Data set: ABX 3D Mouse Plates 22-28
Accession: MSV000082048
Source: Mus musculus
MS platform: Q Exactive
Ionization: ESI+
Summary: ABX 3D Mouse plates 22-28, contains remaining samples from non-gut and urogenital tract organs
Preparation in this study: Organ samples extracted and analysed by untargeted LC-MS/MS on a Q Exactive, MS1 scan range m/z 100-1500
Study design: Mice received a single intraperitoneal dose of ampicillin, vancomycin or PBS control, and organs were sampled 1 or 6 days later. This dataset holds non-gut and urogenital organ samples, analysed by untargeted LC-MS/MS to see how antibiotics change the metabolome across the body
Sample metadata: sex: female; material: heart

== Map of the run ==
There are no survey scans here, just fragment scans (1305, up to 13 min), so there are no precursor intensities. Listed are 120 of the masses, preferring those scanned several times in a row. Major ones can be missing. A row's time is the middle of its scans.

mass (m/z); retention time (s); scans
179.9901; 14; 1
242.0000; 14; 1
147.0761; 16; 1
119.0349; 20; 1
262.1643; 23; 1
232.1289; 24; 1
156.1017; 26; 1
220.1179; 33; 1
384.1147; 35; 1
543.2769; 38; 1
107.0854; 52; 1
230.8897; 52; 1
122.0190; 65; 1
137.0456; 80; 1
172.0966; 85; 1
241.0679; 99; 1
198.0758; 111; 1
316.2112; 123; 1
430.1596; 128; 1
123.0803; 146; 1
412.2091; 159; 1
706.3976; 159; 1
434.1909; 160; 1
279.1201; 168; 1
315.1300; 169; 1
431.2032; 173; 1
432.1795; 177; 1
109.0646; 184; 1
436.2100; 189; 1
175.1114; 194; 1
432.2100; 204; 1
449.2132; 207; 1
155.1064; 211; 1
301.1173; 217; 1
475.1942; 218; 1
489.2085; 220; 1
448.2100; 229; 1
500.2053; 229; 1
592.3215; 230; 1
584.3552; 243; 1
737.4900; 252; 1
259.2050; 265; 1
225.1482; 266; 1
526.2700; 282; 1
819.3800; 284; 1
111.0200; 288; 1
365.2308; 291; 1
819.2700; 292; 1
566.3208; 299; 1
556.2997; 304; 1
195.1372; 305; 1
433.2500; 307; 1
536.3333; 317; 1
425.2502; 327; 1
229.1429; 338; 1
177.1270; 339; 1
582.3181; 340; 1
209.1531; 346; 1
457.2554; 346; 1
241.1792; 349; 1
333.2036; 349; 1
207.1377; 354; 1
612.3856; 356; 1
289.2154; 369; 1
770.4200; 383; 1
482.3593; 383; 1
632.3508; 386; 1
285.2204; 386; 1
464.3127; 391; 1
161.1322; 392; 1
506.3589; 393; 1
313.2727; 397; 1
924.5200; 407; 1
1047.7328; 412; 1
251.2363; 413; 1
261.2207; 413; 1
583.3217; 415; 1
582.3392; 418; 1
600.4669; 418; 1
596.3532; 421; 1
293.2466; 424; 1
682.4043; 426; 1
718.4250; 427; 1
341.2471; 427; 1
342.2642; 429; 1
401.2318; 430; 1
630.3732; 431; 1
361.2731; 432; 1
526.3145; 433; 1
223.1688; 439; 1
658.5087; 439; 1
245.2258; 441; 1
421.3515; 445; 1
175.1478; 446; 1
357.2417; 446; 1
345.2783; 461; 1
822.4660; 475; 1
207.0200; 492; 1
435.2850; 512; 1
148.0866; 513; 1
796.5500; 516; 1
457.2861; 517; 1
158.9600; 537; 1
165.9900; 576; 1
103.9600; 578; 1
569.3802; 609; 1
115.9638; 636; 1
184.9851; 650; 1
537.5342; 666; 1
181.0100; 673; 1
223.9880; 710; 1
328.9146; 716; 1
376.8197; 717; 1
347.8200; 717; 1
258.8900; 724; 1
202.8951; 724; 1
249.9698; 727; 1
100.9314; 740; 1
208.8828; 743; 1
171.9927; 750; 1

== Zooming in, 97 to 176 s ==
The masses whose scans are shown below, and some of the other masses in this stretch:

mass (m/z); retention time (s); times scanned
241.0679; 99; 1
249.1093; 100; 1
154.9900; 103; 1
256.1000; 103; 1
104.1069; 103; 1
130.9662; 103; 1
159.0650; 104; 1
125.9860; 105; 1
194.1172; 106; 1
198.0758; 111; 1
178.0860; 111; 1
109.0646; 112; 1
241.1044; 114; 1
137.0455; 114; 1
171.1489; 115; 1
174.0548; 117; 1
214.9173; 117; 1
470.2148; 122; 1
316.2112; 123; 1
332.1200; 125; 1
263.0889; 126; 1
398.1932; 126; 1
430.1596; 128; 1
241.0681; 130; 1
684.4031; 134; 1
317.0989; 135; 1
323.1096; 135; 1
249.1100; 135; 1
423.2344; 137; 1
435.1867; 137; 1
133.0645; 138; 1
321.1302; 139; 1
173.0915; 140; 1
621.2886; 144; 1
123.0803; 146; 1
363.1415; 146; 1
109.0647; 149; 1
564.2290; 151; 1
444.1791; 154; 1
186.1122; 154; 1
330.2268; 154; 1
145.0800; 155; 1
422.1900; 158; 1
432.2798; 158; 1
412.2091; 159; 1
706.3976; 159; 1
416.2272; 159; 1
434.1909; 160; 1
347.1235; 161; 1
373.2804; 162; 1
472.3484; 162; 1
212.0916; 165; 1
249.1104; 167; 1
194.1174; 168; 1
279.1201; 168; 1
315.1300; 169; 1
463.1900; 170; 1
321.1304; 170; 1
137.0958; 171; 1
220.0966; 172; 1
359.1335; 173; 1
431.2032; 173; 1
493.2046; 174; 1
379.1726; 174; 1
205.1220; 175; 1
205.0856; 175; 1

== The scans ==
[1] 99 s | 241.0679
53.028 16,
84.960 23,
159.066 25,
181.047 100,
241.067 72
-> [M+Na]+ of C9H14O6; best candidate, uncertain: triacetin, CC(=O)OCC(COC(C)=O)OC(C)=O. A better scan would help confirm this. Estimated probability 0.52.
Possible structures for C9H14O6 [M+Na]+ (probability): triacetin, CC(=O)OCC(COC(C)=O)OC(C)=O, p=0.52; dimethyl 3-acetyloxypentanedioate, COC(=O)CC(CC(=O)OC)OC(C)=O, p=0.04; none of these, p=0.44
Assigned peaks: m/z 241.067 C9H14NaO6+ precursor; m/z 181.047 C7H10NaO4+ loss of C2H4O2

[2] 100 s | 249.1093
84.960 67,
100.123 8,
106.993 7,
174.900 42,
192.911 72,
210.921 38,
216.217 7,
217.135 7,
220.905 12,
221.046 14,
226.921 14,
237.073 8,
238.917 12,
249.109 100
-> Likely inorganic or metal-containing ion. Estimated probability 0.80.

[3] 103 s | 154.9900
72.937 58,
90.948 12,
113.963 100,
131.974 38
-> Likely inorganic or metal-containing ion. Estimated probability 0.80.

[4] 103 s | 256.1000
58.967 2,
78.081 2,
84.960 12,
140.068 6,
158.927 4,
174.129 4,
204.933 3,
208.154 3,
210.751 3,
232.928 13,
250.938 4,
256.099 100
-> Best ion formula, uncertain: C12H18NO3S+. This ion alone may not settle the call.

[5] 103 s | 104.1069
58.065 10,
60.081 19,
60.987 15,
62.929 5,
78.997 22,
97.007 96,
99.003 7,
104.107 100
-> The ion is C5H14NO+. Some main peaks are unassigned, so the spectrum may be mixed.

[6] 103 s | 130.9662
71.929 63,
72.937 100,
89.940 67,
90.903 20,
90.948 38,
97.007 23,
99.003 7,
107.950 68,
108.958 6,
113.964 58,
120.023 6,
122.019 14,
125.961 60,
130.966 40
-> Likely iron adduct ion: FeC2H5NO2+. Estimated probability 0.97.

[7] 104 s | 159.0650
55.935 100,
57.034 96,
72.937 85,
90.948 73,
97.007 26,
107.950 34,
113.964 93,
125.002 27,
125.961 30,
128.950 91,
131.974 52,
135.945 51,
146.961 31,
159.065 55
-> Best ion formula, uncertain: C7H11O4+. Some main peaks are unassigned, so the spectrum may be mixed.

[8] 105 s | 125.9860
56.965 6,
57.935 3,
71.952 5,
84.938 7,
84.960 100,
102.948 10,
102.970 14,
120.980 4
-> Likely inorganic or metal-containing ion. Estimated probability 0.80.

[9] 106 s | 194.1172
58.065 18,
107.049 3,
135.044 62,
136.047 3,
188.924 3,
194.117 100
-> [M]+ of C11H16NO2; best candidate, uncertain: (4-carboxyphenyl)methyl-trimethylazanium, C[N+](C)(C)Cc1ccc(C(=O)O)cc1. Estimated probability 0.58.
Possible structures for C11H16NO2 [M]+ (probability): (4-carboxyphenyl)methyl-trimethylazanium, C[N+](C)(C)Cc1ccc(C(=O)O)cc1, p=0.58; (3-carboxyphenyl)methyl-trimethylazanium, C[N+](C)(C)Cc1cccc(C(=O)O)c1, p=0.06; none of these, p=0.36
Assigned peaks: m/z 194.117 C11H16NO2+ precursor; m/z 135.044 C8H7O2+ loss of C3H9N; m/z 107.049 C7H7O+ loss of C4H9NO; m/z 58.065 C3H8N+

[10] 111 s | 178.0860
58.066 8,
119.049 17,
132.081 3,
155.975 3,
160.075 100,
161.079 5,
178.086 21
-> Likely 5-Hydroxytryptophol, OCCc1c[nH]c2ccc(O)cc12 (C10H11NO2, [M+H]+). Estimated probability 0.74.
Possible structures for C10H11NO2 [M+H]+ (probability): 5-Hydroxytryptophol, OCCc1c[nH]c2ccc(O)cc12, p=0.74; none of these, p=0.26
Assigned peaks: m/z 178.086 C10H12NO2+ precursor; m/z 160.075 C10H10NO+ loss of H2O; m/z 119.049 C8H7O+ loss of C2H5NO; m/z 58.066 C3H8N+

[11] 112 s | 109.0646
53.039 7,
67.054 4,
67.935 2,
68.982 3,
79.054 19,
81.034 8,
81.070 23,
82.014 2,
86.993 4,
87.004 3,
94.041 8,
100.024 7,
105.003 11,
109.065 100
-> Ion C7H9O+, likely [M+H]+ of C7H8O; structure open. Estimated probability 0.82.
Assigned peaks: m/z 109.065 C7H9O+ precursor; m/z 94.041 C6H6O+•; m/z 81.070 C6H9+ loss of CO; m/z 81.034 C5H5O+ loss of C2H4; m/z 79.054 C6H7+ loss of CH2O; m/z 67.054 C5H7+ loss of C2H2O; m/z 53.039 C4H5+ loss of C3H4O

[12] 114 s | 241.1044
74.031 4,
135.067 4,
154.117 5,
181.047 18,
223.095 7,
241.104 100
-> Best ion formula, uncertain: C10H18NaO5+. Estimated probability 0.70.
Assigned peaks: m/z 241.104 C10H18NaO5+ precursor; m/z 223.095 C10H16NaO4+ loss of H2O; m/z 181.047 C7H10NaO4+ loss of C3H8O

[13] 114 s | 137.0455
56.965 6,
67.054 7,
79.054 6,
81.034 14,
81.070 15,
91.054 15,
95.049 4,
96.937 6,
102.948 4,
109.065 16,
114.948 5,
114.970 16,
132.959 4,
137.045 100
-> Best ion formula, uncertain: C5H5N4O+. This spectrum alone may not be enough to confirm it.

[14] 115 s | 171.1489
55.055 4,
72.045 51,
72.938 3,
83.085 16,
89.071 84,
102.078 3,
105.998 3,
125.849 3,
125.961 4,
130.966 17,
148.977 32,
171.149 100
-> [M+H]+ of C9H18N2O; best candidate, uncertain: 3-Cyclohexyl-1,1-dimethylurea, CN(C)C(=O)NC1CCCCC1. Estimated probability 0.57.
Possible structures for C9H18N2O [M+H]+ (probability): 3-Cyclohexyl-1,1-dimethylurea, CN(C)C(=O)NC1CCCCC1, p=0.57; none of these, p=0.43
Assigned peaks: m/z 171.149 C9H19N2O+ precursor; m/z 89.071 C3H9N2O+ loss of C6H10; m/z 83.085 C6H11+ loss of C3H8N2O; m/z 72.045 C3H6NO+ loss of C6H13N; m/z 55.055 C4H7+

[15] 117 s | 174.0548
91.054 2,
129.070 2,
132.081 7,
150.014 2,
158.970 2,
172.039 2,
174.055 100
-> The ion is C10H8NO2+. A better scan would help confirm this.

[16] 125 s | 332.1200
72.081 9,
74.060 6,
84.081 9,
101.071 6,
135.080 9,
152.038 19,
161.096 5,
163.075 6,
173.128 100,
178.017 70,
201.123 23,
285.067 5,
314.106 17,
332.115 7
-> Low-mass fragments fit 173.128 C8H17N2O2+, 135.080 C9H11O+, 101.071 C4H9N2O+, 84.081 C5H10N+, 74.060 C3H8NO+, 72.081 C4H10N+. No confident formula. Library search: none.

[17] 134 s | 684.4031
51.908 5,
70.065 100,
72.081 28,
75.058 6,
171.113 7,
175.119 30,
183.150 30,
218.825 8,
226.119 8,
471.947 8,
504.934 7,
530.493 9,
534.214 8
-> Low-mass fragments fit 72.081 C4H10N+, 70.065 C4H8N+. Possible markers: 70.065 (proline immonium). No confident formula. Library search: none.

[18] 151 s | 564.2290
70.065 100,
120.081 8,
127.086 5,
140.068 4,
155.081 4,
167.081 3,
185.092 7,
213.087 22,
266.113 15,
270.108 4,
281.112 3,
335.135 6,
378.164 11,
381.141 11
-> Low-mass fragments fit 127.086 C6H11N2O+, 120.081 C8H10N+, 70.065 C4H8N+. Possible markers: 70.065 (proline immonium). Candidate ion formulas, none certain: C25H34N5O10+ 0.11. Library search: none.

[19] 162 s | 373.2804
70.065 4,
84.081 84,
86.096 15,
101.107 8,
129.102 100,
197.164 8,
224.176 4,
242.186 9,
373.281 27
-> [M+H]+ of C18H36N4O4; a weak lead is Leu-Lys-Leu, CC(C)CC(N)C(=O)NC(CCCCN)C(=O)NC(CC(C)C)C(=O)O or something close to it. Estimated probability 0.52. Likely class: Polypeptides.
Assigned peaks: m/z 373.281 C18H37N4O4+ precursor; m/z 242.186 C12H24N3O2+; m/z 224.176 C12H22N3O+; m/z 197.164 C11H21N2O+; m/z 129.102 C6H13N2O+; m/z 101.107 C5H13N2+; m/z 86.096 C5H12N+; m/z 84.081 C5H10N+; m/z 70.065 C4H8N+

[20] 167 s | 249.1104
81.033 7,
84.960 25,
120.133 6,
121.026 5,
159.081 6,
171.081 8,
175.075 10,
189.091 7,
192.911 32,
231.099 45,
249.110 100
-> Best ion formula, uncertain: C12H18NaO4+. Estimated probability 0.61.
Assigned peaks: m/z 249.110 C12H18NaO4+ precursor; m/z 231.099 C12H16NaO3+ loss of H2O; m/z 189.091 C12H13O2+; m/z 175.075 C11H11O2+; m/z 171.081 C12H11O+; m/z 159.081 C11H11O+; m/z 121.026 C5H6NaO2+; m/z 81.033 C5H5O+

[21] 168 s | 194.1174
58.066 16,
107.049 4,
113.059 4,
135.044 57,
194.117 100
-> [M]+ of C11H16NO2; best candidate, uncertain: (4-carboxyphenyl)methyl-trimethylazanium, C[N+](C)(C)Cc1ccc(C(=O)O)cc1. Estimated probability 0.57.
Possible structures for C11H16NO2 [M]+ (probability): (4-carboxyphenyl)methyl-trimethylazanium, C[N+](C)(C)Cc1ccc(C(=O)O)cc1, p=0.57; (3-carboxyphenyl)methyl-trimethylazanium, C[N+](C)(C)Cc1cccc(C(=O)O)c1, p=0.06; none of these, p=0.37
Assigned peaks: m/z 194.117 C11H16NO2+ precursor; m/z 135.044 C8H7O2+ loss of C3H9N; m/z 113.059 C6H9O2+ loss of C5H7N; m/z 107.049 C7H7O+ loss of C4H9NO; m/z 58.066 C3H8N+

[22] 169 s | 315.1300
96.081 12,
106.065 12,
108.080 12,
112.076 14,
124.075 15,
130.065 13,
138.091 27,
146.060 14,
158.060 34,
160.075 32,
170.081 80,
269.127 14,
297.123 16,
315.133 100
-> Candidate ion formulas, none certain: C12H19N4O6+ 0.56. If right, neutral C12H18N4O6, [M+H]+. If C12H19N4O6+: fragments: 170.081 C8H12NO3+, 160.075 C10H10NO+, 158.060 C10H8NO+, 146.060 C9H8NO+, 138.091 C8H12NO+, 130.065 C9H8N+, 124.075 C7H10NO+, 112.076 C6H10NO+, 108.080 C7H10N+, 106.065 C7H8N+, 96.081 C6H10N+. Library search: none.

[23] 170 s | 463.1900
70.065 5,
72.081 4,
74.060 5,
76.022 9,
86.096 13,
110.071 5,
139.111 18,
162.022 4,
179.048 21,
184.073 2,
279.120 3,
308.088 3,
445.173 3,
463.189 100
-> Low-mass fragments fit 139.111 C9H15O+, 110.071 C5H8N3+, 86.096 C5H12N+, 74.060 C3H8NO+, 72.081 C4H10N+, 70.065 C4H8N+. Possible markers: 110.071 (histidine immonium), 70.065 (proline immonium). Candidate ion formulas, none certain: C24H27N6O2S+ 0.08. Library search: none.

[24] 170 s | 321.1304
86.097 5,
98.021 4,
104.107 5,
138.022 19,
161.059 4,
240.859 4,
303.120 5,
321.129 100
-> Mass differences fit H2O to 303.120. Low-mass fragments fit 104.107 C5H14NO+, 86.097 C5H12N+. Possible markers: 104.107 (choline), 86.097 (leucine or isoleucine immonium). No confident formula. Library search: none.

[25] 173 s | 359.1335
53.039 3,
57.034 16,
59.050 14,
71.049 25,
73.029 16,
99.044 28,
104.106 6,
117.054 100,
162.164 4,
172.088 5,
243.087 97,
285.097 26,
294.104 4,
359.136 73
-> [M+H]+ of C17H18N4O5; a weak lead is CC(=O)C(O)C(O)Cn1c2nc(=O)[nH]c(=O)c-2nc2cc(C)c(C)cc21 or something close to it. Estimated probability 0.50.
Possible structures (probability): CC(=O)C(O)C(O)Cn1c2nc(=O)[nH]c(=O)c-2nc2cc(C)c(C)cc21 as [M+H]+, p=0.17; Cc1cc2nc3c(=O)[nH]c(=O)nc-3n(CC3OCC(O)C3O)c2cc1C as [M+H]+, p=0.15; Riboflavin, Cc1cc2nc3c(=O)[nH]c(=O)nc-3n(CC(O)C(O)C(O)CO)c2cc1C as [M+H-H2O]+, p=0.05; Cc1cc2nc3c(=O)[nH]c(=O)nc-3n(CC(O)C3COCO3)c2cc1C as [M+H]+, p=0.04; none of these, p=0.59
Assigned peaks: m/z 359.136 C17H19N4O5+ precursor; m/z 285.097 C14H13N4O3+ loss of C3H6O2; m/z 243.087 C12H11N4O2+; m/z 117.054 C5H9O3+; m/z 99.044 C5H7O2+; m/z 73.029 C3H5O2+; m/z 71.049 C4H7O+; m/z 59.050 C3H7O+; m/z 57.034 C3H5O+

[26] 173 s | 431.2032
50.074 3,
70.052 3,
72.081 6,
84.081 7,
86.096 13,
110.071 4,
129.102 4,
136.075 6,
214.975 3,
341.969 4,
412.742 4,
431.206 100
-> Low-mass fragments fit 136.075 C8H10NO+, 110.071 C5H8N3+, 86.096 C5H12N+, 84.081 C5H10N+, 72.081 C4H10N+. Possible markers: 136.075 (tyrosine immonium), 110.071 (histidine immonium), 86.096 (leucine or isoleucine immonium). No confident formula. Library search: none.

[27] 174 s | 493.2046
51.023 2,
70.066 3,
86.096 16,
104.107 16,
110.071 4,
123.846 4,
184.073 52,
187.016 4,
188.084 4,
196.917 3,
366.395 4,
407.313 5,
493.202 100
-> Low-mass fragments fit 110.071 C5H8N3+, 104.107 C5H14NO+, 86.096 C5H12N+. Possible markers: 104.107 (choline). Candidate ion formulas, none certain: C19H34N4O9P+ 0.13. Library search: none.

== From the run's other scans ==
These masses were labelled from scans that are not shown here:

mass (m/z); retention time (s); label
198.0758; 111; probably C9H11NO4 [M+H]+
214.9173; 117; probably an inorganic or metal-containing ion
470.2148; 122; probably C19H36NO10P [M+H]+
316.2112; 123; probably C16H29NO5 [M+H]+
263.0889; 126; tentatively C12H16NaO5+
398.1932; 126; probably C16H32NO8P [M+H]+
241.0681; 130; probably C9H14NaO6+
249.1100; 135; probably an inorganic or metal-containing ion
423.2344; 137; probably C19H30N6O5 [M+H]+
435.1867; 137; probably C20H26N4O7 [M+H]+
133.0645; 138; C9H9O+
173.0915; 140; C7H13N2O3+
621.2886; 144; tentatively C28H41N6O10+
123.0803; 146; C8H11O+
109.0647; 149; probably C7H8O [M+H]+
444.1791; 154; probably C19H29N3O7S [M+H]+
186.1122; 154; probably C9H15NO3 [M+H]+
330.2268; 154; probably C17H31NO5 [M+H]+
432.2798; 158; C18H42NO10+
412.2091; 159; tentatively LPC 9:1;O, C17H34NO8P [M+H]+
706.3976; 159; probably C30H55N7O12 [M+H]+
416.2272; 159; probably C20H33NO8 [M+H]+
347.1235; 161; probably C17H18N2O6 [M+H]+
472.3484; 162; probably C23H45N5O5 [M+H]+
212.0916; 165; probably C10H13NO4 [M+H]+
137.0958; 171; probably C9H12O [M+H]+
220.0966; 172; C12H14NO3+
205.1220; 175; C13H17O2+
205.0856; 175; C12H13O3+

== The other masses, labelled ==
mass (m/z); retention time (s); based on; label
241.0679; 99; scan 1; tentatively triacetin, C9H14O6 [M+Na]+
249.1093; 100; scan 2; probably an inorganic or metal-containing ion
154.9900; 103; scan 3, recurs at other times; probably an inorganic or metal-containing ion (perhaps background, or a peak's tail)
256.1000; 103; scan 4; tentatively C12H18NO3S+
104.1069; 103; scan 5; probably C5H14NO+ (the spectrum may be mixed)
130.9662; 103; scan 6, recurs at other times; probably an iron adduct ion (perhaps background, or a peak's tail)
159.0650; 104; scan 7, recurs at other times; tentatively C7H11O4+ (the spectrum may be mixed) (perhaps background, or a peak's tail)
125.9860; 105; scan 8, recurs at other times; probably an inorganic or metal-containing ion (perhaps background, or a peak's tail)
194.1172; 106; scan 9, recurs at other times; tentatively (4-carboxyphenyl)methyl-trimethylazanium, C11H16NO2 [M]+, usually a lab contaminant (perhaps background, or a peak's tail)
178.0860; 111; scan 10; likely 5-Hydroxytryptophol, C10H11NO2 [M+H]+
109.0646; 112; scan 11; probably C7H8O [M+H]+
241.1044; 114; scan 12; tentatively C10H18NaO5+
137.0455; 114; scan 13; tentatively C5H5N4O+
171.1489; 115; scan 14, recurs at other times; tentatively 3-Cyclohexyl-1,1-dimethylurea, C9H18N2O [M+H]+ (perhaps background, or a peak's tail)
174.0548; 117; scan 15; probably C10H8NO2+
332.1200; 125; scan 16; unknown
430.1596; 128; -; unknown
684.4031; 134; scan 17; unknown
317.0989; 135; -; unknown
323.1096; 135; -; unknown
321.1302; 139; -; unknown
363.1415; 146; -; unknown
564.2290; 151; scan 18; unknown
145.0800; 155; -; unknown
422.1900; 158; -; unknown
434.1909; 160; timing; probably [M+Na]+ of the molecule that gives 412.2091 (tentatively LPC 9:1;O)
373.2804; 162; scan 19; tentatively Leu-Lys-Leu or an isomer, C18H36N4O4 [M+H]+
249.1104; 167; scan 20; tentatively C12H18NaO4+
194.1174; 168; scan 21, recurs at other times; tentatively (4-carboxyphenyl)methyl-trimethylazanium, C11H16NO2 [M]+, usually a lab contaminant (perhaps background, or a peak's tail)
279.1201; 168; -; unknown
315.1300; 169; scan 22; unknown
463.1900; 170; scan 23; unknown
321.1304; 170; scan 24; unknown
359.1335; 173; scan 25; tentatively CC(=O)C(O)C(O)Cn1c2nc(=O)[nH]c(=O)c-2nc2cc(C)c(C)cc21 or an isomer, C17H18N4O5 [M+H]+
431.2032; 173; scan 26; unknown
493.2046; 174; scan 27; unknown
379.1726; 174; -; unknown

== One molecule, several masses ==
- At 159 s, 2 masses probably come from one molecule, tentatively LPC 9:1;O (C17H34NO8P): 412.2091 [M+H]+ and 434.1909 [M+Na]+.